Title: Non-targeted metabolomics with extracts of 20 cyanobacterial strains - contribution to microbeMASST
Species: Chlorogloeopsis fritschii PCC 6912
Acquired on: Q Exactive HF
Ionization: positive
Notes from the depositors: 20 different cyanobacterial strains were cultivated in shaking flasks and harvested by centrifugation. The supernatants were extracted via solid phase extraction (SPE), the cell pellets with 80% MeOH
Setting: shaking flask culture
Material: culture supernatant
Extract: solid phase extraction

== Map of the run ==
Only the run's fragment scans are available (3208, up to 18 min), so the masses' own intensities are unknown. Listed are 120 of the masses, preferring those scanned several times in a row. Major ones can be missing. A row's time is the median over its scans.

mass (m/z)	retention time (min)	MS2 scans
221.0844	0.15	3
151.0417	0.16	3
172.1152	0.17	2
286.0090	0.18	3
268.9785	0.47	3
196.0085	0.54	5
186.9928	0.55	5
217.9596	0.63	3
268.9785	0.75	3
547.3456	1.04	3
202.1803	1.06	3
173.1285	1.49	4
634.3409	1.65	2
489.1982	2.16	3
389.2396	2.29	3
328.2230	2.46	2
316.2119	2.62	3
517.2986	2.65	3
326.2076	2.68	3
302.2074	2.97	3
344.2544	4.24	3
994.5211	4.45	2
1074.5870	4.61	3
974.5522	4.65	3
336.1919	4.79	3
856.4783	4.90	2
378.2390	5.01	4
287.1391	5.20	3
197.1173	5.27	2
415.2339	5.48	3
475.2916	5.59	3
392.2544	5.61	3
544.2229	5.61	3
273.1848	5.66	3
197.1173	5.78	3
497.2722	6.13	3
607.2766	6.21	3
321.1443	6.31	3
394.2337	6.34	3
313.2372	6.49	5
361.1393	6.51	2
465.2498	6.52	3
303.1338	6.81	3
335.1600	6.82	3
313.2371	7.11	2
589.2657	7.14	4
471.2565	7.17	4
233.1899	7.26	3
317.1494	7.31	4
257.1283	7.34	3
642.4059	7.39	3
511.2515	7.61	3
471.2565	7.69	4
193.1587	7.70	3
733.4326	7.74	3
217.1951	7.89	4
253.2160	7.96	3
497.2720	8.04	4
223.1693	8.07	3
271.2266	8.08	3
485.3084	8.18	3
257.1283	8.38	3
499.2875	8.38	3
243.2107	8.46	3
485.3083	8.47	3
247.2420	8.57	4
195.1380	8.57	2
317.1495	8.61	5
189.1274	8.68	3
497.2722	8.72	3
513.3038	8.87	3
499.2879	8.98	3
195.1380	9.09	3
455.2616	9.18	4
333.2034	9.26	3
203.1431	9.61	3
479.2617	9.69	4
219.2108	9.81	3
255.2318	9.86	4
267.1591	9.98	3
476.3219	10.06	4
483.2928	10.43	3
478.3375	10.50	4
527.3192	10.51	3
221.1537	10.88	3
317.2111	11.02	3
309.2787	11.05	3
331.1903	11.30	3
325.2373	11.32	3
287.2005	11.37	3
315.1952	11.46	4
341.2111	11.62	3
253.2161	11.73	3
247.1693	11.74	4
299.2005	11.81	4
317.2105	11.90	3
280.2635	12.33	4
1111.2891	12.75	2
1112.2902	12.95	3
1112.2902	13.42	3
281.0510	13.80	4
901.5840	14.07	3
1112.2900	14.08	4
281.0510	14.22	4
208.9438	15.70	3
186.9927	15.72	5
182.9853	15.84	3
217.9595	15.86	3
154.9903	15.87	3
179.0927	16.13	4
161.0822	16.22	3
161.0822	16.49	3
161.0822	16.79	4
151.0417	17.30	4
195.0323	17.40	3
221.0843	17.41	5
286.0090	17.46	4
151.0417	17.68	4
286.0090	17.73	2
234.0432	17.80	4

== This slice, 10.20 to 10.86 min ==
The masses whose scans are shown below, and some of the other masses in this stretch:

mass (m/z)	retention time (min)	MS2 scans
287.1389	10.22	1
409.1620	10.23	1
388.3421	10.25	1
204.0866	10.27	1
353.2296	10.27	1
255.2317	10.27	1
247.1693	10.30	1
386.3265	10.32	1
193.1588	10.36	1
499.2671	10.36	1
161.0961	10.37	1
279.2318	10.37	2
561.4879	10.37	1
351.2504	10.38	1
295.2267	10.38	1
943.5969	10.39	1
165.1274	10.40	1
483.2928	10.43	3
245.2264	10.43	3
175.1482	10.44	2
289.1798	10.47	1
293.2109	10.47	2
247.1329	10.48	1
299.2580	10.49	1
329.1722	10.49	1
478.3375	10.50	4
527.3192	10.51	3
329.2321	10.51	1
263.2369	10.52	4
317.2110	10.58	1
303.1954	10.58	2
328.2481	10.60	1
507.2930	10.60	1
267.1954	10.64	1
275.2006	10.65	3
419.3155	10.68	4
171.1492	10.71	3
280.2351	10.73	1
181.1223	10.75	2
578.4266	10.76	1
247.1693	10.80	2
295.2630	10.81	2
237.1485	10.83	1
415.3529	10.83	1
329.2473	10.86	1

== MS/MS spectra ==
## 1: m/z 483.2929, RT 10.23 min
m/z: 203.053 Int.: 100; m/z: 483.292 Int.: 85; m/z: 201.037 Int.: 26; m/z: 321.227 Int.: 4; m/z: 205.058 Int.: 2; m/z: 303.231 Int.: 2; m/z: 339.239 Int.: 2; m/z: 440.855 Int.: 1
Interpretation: Ion C24H44NaO8+, likely [M+Na]+ of C24H44O8; structure open. (p = 0.98)

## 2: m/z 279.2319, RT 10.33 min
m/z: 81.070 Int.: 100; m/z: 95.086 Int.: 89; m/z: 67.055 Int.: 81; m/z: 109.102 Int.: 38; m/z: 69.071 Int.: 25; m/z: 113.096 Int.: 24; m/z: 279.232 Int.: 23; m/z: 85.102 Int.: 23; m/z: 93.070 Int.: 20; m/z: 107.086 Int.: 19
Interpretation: The ion is C18H31O2+. (p = 1.00) Class: Fatty Acyls.

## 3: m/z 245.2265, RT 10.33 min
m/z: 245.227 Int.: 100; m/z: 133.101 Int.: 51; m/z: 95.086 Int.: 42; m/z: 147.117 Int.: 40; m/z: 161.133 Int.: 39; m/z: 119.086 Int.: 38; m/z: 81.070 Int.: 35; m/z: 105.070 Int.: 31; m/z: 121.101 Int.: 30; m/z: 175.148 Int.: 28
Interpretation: The ion is C18H29+. (p = 1.00)

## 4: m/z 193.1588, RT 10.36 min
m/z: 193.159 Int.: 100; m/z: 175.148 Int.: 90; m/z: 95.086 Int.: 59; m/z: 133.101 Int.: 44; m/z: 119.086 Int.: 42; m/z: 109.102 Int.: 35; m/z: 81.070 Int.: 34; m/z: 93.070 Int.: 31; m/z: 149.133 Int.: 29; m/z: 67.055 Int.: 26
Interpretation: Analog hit: 12-Hydroxy lauric acid | O=C(O)CCCCCCCCCCCO | [M+H-2H2O]+ | delta +12.0000 | +C. Ion formula C13H21O+.

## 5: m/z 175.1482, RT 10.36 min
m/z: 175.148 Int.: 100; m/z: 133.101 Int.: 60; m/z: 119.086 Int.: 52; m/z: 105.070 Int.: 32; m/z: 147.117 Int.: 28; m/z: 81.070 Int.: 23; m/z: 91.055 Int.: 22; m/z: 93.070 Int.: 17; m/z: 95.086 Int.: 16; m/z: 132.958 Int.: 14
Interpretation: The ion is C13H19+. (p = 1.00).
Candidates for C13H20O [M+H-H2O]+, with the chance of each: 2,5,5-trimethyl-1,3,6,7-tetrahydronaphthalen-2-ol, CC1(O)CC=C2C(=CCCC2(C)C)C1 (0.12) | CC1=CC2=CC(O)CC(C)(C)C2CC1 (in silico) (0.03) | other (0.85)

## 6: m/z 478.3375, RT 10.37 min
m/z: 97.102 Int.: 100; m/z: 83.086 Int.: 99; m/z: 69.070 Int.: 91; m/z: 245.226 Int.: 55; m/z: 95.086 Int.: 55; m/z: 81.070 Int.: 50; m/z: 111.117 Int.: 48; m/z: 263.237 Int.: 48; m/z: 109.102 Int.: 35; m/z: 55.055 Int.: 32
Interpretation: Elutes with scan 1, and together they fit one molecule, C24H44O8, as [M+Na]+ there and [M+NH4]+ here. Without that clue: Candidate ion formulas, none certain: C24H48NO8+ 0.69. Top candidate: [M+NH4]+ of C24H44O8. Assuming C24H48NO8+: assigned ions: 245.226 C18H29+, 97.102 C7H13+, 95.086 C7H11+, 83.086 C6H11+, 81.070 C6H9+, 69.070 C5H9+. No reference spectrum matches.

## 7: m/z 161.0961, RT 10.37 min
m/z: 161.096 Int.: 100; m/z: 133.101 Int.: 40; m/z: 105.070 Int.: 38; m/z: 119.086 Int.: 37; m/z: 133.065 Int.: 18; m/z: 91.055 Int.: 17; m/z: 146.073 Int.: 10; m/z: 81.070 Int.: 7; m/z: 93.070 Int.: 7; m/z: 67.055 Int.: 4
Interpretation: The ion is C11H13O+. (p = 0.99)

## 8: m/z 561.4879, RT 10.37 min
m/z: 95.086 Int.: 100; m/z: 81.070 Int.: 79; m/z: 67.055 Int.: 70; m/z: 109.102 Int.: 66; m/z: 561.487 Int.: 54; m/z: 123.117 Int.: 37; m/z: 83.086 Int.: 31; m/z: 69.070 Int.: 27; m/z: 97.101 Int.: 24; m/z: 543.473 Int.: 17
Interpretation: The ion is C36H65O4+. (p = 1.00).
Candidates for C36H66O5 [M+H-H2O]+, with the chance of each: CCCCCCC(O)CC=CCCCCCCCC(=O)OC(=O)CCCCCCCC=CCC(O)CCCCCC (0.04) | CCCCCC=CCC(CCCCCCCCC(=O)O)OC(CC=CCCCCC)CCCCCCCCC(=O)O (0.04) | CCCCCCC(CC=CCCCCCCCC(=O)O)OC(CC=CCCCCCCCC(=O)O)CCCCCC (0.04) | CCCCCCC(O)CC=CCCCCCCCC(=O)OC(CC=CCCCCCCCC(=O)O)CCCCCC (0.03) | other (0.85)

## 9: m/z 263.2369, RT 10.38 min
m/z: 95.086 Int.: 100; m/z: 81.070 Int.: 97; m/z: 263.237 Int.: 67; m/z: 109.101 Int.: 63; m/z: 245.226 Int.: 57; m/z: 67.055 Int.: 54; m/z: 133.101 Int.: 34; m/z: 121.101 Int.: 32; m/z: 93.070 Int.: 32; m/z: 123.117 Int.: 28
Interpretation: Peaks explained: 95.086 C7H11+, 81.070 C6H9+. The ion is C18H31O+. (p = 1.00) Class: Fatty Acyls.

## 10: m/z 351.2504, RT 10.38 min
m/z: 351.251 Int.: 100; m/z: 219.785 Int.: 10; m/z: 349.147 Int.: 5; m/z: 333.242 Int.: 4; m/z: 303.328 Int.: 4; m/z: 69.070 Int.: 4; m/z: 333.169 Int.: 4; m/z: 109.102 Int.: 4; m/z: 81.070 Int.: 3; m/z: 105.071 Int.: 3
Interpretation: Ion formula probably C19H36NaO4+. This ion alone may not settle the call.

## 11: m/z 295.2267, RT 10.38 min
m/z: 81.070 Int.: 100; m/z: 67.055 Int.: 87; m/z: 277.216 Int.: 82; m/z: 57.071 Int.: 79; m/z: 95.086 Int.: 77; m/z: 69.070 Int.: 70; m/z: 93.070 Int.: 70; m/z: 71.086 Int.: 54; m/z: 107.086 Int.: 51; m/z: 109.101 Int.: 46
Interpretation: Fragment formulas: 277.216 C18H29O2+, 81.070 C6H9+, 67.055 C5H7+. The ion is C18H31O3+. (p = 1.00)

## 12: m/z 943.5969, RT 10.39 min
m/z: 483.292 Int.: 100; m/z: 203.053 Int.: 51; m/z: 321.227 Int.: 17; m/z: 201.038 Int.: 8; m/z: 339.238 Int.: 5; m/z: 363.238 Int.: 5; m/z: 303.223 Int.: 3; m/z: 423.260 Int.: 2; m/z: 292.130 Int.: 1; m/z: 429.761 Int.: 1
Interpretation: Appears at about the same time as scan 1, and the two masses fit one molecule, C24H44O8, as [M+Na]+ there and [2M+Na]+ here. That would make the ion C48H88NaO16+.

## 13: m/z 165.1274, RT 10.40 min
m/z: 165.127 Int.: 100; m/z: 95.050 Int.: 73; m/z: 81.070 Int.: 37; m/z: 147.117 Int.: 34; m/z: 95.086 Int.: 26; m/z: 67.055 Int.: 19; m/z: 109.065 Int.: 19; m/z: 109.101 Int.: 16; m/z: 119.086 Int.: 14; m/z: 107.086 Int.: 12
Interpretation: Fragment formulas: 147.117 C11H15+, 95.050 C6H7O+, 81.070 C6H9+. The ion is C11H17O+. (p = 1.00)

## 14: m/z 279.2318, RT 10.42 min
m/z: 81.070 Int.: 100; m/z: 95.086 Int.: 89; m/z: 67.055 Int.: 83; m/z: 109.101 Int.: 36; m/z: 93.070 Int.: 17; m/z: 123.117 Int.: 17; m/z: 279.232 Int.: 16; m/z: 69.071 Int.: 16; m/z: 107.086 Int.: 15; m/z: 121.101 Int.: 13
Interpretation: The ion is C18H31O2+. (p = 1.00) Class: Fatty Acyls.

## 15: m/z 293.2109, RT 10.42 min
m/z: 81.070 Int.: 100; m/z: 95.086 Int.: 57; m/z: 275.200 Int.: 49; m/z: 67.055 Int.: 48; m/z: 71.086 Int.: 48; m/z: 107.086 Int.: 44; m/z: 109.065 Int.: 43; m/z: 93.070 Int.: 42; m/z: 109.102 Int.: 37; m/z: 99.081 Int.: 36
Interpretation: The ion is C18H29O3+. (p = 1.00) Class: Fatty Acyls.

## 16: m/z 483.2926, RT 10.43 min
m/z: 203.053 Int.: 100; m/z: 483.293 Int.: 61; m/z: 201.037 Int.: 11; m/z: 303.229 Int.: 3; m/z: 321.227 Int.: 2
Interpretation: Ion C24H44NaO8+, likely [M+Na]+ of C24H44O8; structure open. (p = 0.98)

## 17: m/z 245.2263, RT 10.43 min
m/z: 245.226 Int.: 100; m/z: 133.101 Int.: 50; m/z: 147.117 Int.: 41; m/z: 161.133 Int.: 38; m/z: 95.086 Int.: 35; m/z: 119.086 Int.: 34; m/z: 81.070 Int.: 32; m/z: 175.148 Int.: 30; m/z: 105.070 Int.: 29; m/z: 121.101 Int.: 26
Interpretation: The ion is C18H29+. (p = 1.00)

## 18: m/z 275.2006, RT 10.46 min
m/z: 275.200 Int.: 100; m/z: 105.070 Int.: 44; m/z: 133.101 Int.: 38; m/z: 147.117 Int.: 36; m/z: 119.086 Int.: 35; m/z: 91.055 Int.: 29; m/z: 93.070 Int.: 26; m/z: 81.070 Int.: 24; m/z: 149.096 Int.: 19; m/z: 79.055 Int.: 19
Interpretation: The ion is C18H27O2+. (p = 1.00) Class: Fatty Acyls.

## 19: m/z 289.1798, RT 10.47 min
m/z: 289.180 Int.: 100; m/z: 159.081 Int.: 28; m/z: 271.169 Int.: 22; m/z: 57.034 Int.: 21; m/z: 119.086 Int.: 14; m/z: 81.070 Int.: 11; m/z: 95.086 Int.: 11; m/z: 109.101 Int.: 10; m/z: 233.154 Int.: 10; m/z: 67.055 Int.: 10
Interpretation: The ion is C18H25O3+. (p = 1.00)

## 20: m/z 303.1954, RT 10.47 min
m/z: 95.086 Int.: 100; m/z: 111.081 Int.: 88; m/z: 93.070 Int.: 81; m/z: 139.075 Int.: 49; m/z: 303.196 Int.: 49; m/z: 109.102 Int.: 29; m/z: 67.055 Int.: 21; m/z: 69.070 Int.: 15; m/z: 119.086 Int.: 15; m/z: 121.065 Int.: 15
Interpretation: The ion is C19H27O3+. (p = 1.00)

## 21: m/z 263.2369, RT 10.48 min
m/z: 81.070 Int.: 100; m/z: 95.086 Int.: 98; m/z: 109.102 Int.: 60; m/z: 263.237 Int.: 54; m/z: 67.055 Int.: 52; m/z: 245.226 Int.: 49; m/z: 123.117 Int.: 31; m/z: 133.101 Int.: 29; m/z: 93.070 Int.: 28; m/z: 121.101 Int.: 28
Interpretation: Assigned product ions: 109.102 C8H13+, 95.086 C7H11+, 81.070 C6H9+, 67.055 C5H7+. The ion is C18H31O+. (p = 1.00) Class: Fatty Acyls.

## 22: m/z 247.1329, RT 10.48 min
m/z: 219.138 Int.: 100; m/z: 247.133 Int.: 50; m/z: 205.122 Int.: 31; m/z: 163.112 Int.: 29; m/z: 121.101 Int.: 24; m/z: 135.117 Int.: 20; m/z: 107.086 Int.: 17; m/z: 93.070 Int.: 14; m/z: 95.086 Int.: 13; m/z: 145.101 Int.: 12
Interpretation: Peaks explained: 219.138 C14H19O2+, 205.122 C13H17O2+. The ion is C15H19O3+. (p = 0.99)

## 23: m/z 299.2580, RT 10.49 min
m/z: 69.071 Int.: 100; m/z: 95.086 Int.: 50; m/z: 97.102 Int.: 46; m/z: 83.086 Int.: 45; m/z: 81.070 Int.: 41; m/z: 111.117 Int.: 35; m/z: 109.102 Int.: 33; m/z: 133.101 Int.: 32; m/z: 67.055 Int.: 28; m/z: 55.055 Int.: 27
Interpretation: The ion is C18H35O3+. (p = 1.00)

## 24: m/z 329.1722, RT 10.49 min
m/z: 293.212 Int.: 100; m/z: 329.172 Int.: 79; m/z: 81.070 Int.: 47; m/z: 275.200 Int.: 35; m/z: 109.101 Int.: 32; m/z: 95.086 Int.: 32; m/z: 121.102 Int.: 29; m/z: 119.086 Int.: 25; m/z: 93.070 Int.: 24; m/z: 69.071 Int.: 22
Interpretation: By mass alone: 121.102 C9H13+, 119.086 C9H11+, 109.101 C8H13+, 95.086 C7H11+, 81.070 C6H9+. Formula: undetermined. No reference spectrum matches.

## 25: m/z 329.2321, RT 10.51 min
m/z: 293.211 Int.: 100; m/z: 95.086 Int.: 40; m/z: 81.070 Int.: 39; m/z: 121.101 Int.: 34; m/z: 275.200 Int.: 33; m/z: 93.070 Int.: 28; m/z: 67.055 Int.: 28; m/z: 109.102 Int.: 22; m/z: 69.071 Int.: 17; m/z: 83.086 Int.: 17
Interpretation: The ion is C18H33O5+. (p = 1.00)

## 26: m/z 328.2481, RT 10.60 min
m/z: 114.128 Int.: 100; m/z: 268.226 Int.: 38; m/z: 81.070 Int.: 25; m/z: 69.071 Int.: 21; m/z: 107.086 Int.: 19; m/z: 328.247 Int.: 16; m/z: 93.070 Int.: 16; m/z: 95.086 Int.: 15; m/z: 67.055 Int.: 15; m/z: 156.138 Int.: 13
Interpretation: The ion is C18H34NO4+. (p = 0.98)

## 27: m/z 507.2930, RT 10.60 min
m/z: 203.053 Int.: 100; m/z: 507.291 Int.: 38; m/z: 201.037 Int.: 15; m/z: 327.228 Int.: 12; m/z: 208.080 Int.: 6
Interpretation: Ion C26H44NaO8+, likely [M+Na]+ of C26H44O8; structure open. (p = 0.95) Class: Prenol lipids.

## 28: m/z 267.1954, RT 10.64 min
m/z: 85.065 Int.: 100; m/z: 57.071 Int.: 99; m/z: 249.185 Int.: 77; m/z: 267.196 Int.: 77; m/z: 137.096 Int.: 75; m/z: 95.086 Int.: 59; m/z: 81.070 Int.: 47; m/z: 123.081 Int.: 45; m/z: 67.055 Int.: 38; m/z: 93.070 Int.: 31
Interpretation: Neutral losses: H2O to 249.185. Ion C16H27O3+, likely [M+H]+ of C16H26O3; structure open. (p = 0.79).
Candidates for C16H26O3 [M+H]+, with the chance of each: 9-(5-propylfuran-2-yl)nonanoic acid, CCCc1ccc(CCCCCCCCC(=O)O)o1 (0.12) | 5-Butyl-2-furanoctanoic acid, CCCCc1ccc(CCCCCCCC(=O)O)o1 (0.12) | other (0.76)

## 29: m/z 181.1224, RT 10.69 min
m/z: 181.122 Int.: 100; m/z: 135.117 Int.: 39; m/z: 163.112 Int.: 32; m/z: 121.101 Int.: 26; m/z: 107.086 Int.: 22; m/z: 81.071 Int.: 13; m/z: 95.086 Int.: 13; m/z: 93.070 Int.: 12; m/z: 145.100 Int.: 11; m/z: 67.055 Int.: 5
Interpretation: Neutral losses: H2O to 163.112, CH2O2 to 135.117, C2H4O2 to 121.101. Peaks explained: 163.112 C11H15O+, 135.117 C10H15+, 121.101 C9H13+, 107.086 C8H11+. Likely Dihydroactinidiolide, CC1(C)CCCC2(C)OC(=O)C=C12 (C11H16O2, [M+H]+). (p = 0.82). Class: Benzofurans.
Candidates for C11H16O2 [M+H]+, with the chance of each: Dihydroactinidiolide, CC1(C)CCCC2(C)OC(=O)C=C12 (0.82) | other (0.18)

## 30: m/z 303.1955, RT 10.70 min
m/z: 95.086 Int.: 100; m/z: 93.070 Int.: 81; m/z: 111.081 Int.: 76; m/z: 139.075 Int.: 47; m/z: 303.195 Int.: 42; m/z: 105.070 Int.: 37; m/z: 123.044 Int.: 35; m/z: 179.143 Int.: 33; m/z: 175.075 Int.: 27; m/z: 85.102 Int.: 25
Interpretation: Fragment formulas: 95.086 C7H11+, 93.070 C7H9+. The ion is C19H27O3+. (p = 1.00)

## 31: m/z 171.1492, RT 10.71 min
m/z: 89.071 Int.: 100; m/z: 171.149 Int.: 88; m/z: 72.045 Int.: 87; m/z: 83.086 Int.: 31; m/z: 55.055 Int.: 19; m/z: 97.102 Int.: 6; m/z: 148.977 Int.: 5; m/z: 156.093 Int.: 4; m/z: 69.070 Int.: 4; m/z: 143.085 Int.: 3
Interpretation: Peaks explained: 89.071 C3H9N2O+, 83.086 C6H11+, 72.045 C3H6NO+, 55.055 C4H7+. Ion C9H19N2O+, likely [M+H]+ of C9H18N2O; structure open. (p = 0.89).
Candidates for C9H18N2O [M+H]+, with the chance of each: 3-Cyclohexyl-1,1-dimethylurea, CN(C)C(=O)NC1CCCCC1 (0.28) | other (0.72)

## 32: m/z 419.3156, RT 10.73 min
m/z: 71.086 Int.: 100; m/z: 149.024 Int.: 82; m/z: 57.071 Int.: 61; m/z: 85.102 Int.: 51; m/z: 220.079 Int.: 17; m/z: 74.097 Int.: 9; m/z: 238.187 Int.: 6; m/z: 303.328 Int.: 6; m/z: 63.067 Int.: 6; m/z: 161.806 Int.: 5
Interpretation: By mass alone: 85.102 C6H13+, 71.086 C5H11+. Formula: undetermined. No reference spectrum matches.

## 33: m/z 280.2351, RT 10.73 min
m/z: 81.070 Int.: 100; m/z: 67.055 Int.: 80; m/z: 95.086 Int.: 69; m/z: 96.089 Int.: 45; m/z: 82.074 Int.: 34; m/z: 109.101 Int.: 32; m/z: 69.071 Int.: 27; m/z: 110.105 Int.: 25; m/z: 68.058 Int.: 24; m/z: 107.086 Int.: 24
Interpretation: The ion is C18H31O2+. (p = 0.98) Class: Fatty Acyls. What was isolated is the M+1 isotope of that ion.

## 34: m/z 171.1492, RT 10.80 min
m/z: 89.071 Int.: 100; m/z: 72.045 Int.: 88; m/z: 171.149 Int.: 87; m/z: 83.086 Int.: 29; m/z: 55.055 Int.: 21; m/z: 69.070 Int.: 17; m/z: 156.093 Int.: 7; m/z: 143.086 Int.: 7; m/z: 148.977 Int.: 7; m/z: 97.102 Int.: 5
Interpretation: Ion C9H19N2O+, likely [M+H]+ of C9H18N2O; structure open. (p = 0.90).
Candidates for C9H18N2O [M+H]+, with the chance of each: 3-Cyclohexyl-1,1-dimethylurea, CN(C)C(=O)NC1CCCCC1 (0.48) | other (0.52)

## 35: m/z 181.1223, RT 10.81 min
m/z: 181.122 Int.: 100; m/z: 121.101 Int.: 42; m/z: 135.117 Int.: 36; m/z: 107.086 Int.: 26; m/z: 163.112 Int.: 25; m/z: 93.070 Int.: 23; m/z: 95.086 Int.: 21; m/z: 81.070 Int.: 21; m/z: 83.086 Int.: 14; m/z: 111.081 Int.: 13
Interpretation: Level 2: Dihydroactinidiolide | C11H16O2 | [M+H]+ | CC1(C)CCCC2(C)OC(=O)C=C12

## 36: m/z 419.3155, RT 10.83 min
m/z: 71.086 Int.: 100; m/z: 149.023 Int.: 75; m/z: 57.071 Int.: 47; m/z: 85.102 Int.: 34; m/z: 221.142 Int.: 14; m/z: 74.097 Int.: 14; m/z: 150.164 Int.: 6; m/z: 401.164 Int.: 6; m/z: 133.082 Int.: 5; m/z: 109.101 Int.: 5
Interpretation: By mass alone: 149.023 C8H5O3+, 85.102 C6H13+, 74.097 C4H12N+, 71.086 C5H11+. Commonly read as 149.023 (phthalate), though other structures fit. Formula: undetermined. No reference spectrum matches.

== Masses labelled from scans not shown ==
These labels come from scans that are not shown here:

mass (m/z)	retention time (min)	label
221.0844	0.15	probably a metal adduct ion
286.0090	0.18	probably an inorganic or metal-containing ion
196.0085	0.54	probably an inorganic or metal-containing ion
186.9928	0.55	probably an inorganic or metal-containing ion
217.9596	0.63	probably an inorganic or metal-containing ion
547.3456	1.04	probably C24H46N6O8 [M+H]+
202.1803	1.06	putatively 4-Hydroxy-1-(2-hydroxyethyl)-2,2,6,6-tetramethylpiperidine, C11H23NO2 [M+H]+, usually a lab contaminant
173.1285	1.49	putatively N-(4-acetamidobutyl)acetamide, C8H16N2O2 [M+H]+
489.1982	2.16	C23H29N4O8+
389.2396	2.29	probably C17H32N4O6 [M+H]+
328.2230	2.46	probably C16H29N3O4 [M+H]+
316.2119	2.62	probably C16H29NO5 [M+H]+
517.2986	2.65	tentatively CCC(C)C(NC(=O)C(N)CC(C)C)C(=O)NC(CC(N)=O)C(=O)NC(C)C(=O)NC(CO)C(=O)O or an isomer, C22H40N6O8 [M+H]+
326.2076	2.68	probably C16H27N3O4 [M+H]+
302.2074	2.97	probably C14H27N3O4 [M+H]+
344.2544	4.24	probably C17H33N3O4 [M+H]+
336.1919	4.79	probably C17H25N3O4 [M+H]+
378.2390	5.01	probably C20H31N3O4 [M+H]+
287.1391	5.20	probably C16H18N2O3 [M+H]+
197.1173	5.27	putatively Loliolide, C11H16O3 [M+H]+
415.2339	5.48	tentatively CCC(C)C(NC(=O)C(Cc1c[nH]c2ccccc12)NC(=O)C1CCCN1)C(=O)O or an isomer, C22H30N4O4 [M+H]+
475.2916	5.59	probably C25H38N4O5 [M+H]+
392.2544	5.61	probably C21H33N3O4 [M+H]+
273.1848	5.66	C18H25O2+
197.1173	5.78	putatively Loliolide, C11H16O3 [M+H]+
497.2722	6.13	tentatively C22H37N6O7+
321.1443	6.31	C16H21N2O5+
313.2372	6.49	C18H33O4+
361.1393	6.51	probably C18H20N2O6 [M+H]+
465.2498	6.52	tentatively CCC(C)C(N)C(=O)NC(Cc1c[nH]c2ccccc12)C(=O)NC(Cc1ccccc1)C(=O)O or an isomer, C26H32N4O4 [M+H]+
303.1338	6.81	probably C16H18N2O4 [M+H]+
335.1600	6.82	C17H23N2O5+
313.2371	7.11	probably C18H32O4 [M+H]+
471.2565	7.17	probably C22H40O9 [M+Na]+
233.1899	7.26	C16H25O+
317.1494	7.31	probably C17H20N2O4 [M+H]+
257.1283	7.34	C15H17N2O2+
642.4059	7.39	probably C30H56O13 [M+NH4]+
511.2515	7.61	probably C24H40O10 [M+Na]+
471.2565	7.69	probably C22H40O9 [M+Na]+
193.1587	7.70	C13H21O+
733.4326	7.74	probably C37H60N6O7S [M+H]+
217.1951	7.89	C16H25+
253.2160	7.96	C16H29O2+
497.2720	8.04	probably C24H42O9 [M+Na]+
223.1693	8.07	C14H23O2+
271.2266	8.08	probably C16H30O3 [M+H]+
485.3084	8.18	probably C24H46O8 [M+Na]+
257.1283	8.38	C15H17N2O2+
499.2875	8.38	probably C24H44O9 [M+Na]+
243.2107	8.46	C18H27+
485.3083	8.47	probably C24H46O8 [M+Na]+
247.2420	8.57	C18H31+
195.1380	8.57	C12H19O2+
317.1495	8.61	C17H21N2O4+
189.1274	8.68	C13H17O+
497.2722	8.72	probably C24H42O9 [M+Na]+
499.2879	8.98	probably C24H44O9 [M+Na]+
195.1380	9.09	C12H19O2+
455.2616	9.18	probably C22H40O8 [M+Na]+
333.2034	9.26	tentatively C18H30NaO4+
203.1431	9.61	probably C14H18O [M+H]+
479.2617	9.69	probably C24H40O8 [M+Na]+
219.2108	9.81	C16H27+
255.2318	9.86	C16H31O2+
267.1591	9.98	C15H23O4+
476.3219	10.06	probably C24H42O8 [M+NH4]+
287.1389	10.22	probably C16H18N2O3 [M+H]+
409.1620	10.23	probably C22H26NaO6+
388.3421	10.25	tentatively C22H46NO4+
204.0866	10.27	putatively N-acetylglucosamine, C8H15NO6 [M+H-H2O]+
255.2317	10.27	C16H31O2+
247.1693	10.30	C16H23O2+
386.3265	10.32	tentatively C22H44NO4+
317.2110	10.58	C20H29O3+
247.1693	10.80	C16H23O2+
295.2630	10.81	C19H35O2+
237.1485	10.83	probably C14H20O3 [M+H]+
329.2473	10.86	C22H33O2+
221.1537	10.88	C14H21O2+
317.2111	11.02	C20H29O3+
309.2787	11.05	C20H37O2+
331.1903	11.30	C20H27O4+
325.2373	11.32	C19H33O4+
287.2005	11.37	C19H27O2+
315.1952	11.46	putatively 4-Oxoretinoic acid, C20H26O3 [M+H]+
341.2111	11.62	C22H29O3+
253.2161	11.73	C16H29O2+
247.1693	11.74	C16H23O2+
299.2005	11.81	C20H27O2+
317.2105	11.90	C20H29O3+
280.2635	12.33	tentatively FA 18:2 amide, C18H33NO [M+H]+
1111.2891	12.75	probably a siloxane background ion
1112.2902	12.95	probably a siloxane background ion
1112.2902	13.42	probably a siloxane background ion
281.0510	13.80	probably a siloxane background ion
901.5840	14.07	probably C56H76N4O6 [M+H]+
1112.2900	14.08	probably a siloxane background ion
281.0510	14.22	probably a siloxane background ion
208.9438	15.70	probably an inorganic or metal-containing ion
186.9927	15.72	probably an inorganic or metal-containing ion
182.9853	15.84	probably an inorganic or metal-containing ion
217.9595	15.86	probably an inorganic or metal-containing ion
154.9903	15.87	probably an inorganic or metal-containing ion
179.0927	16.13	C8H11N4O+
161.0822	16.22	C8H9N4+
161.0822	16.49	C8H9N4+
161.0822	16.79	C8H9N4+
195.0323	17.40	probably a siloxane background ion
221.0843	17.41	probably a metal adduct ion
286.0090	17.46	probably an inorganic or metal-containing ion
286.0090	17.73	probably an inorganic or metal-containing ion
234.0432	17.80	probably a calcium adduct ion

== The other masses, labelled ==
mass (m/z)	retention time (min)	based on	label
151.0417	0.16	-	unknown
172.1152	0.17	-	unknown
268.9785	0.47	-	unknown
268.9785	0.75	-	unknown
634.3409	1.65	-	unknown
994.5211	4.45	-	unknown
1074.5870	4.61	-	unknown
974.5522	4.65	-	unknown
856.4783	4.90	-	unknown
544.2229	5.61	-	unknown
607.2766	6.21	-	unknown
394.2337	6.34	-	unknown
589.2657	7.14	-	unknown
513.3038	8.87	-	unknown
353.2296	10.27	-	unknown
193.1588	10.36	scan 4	C13H21O+
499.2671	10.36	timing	probably [M+K]+ of the molecule that gives 483.2928 (C24H44O8)
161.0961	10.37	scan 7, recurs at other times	C11H13O+ (perhaps background, or a peak's tail)
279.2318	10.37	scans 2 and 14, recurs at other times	C18H31O2+ (perhaps background, or a peak's tail)
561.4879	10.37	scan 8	C36H65O4+
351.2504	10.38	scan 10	tentatively C19H36NaO4+
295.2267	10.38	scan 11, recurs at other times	C18H31O3+ (perhaps background, or a peak's tail)
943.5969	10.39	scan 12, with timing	probably [2M+Na]+ of the molecule that gives 483.2928 (C24H44O8)
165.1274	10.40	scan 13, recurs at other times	C11H17O+ (perhaps background, or a peak's tail)
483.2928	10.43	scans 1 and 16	probably C24H44O8 [M+Na]+
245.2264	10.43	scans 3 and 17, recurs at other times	C18H29+ (perhaps background, or a peak's tail)
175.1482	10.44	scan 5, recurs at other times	C13H19+ (perhaps background, or a peak's tail)
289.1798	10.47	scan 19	C18H25O3+
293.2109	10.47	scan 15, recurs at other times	C18H29O3+ (perhaps background, or a peak's tail)
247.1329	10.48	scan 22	C15H19O3+
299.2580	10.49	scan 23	C18H35O3+
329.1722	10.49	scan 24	unknown
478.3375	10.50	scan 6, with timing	probably [M+NH4]+ of the molecule that gives 483.2928 (C24H44O8)
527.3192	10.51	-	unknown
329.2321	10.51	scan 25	C18H33O5+
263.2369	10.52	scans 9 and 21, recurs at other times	C18H31O+ (perhaps background, or a peak's tail)
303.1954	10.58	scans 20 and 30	C19H27O3+
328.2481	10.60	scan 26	C18H34NO4+
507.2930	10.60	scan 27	probably C26H44O8 [M+Na]+
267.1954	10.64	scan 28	probably C16H26O3 [M+H]+
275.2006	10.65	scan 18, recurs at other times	C18H27O2+ (perhaps background, or a peak's tail)
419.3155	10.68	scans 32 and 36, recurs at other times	unknown (perhaps background, or a peak's tail)
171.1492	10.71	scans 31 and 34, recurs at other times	probably C9H18N2O [M+H]+ (perhaps background, or a peak's tail)
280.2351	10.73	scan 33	perhaps an isotope peak of C18H31O2+
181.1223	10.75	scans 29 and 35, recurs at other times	likely Dihydroactinidiolide, C11H16O2 [M+H]+ (perhaps background, or a peak's tail)
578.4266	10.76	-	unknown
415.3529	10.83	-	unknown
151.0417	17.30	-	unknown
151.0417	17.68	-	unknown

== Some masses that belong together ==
- At 10.43 min, 4 masses probably come from one molecule, C24H44O8: 483.2928 [M+Na]+, 478.3375 [M+NH4]+, 499.2671 [M+K]+ and 943.5969 [2M+Na]+.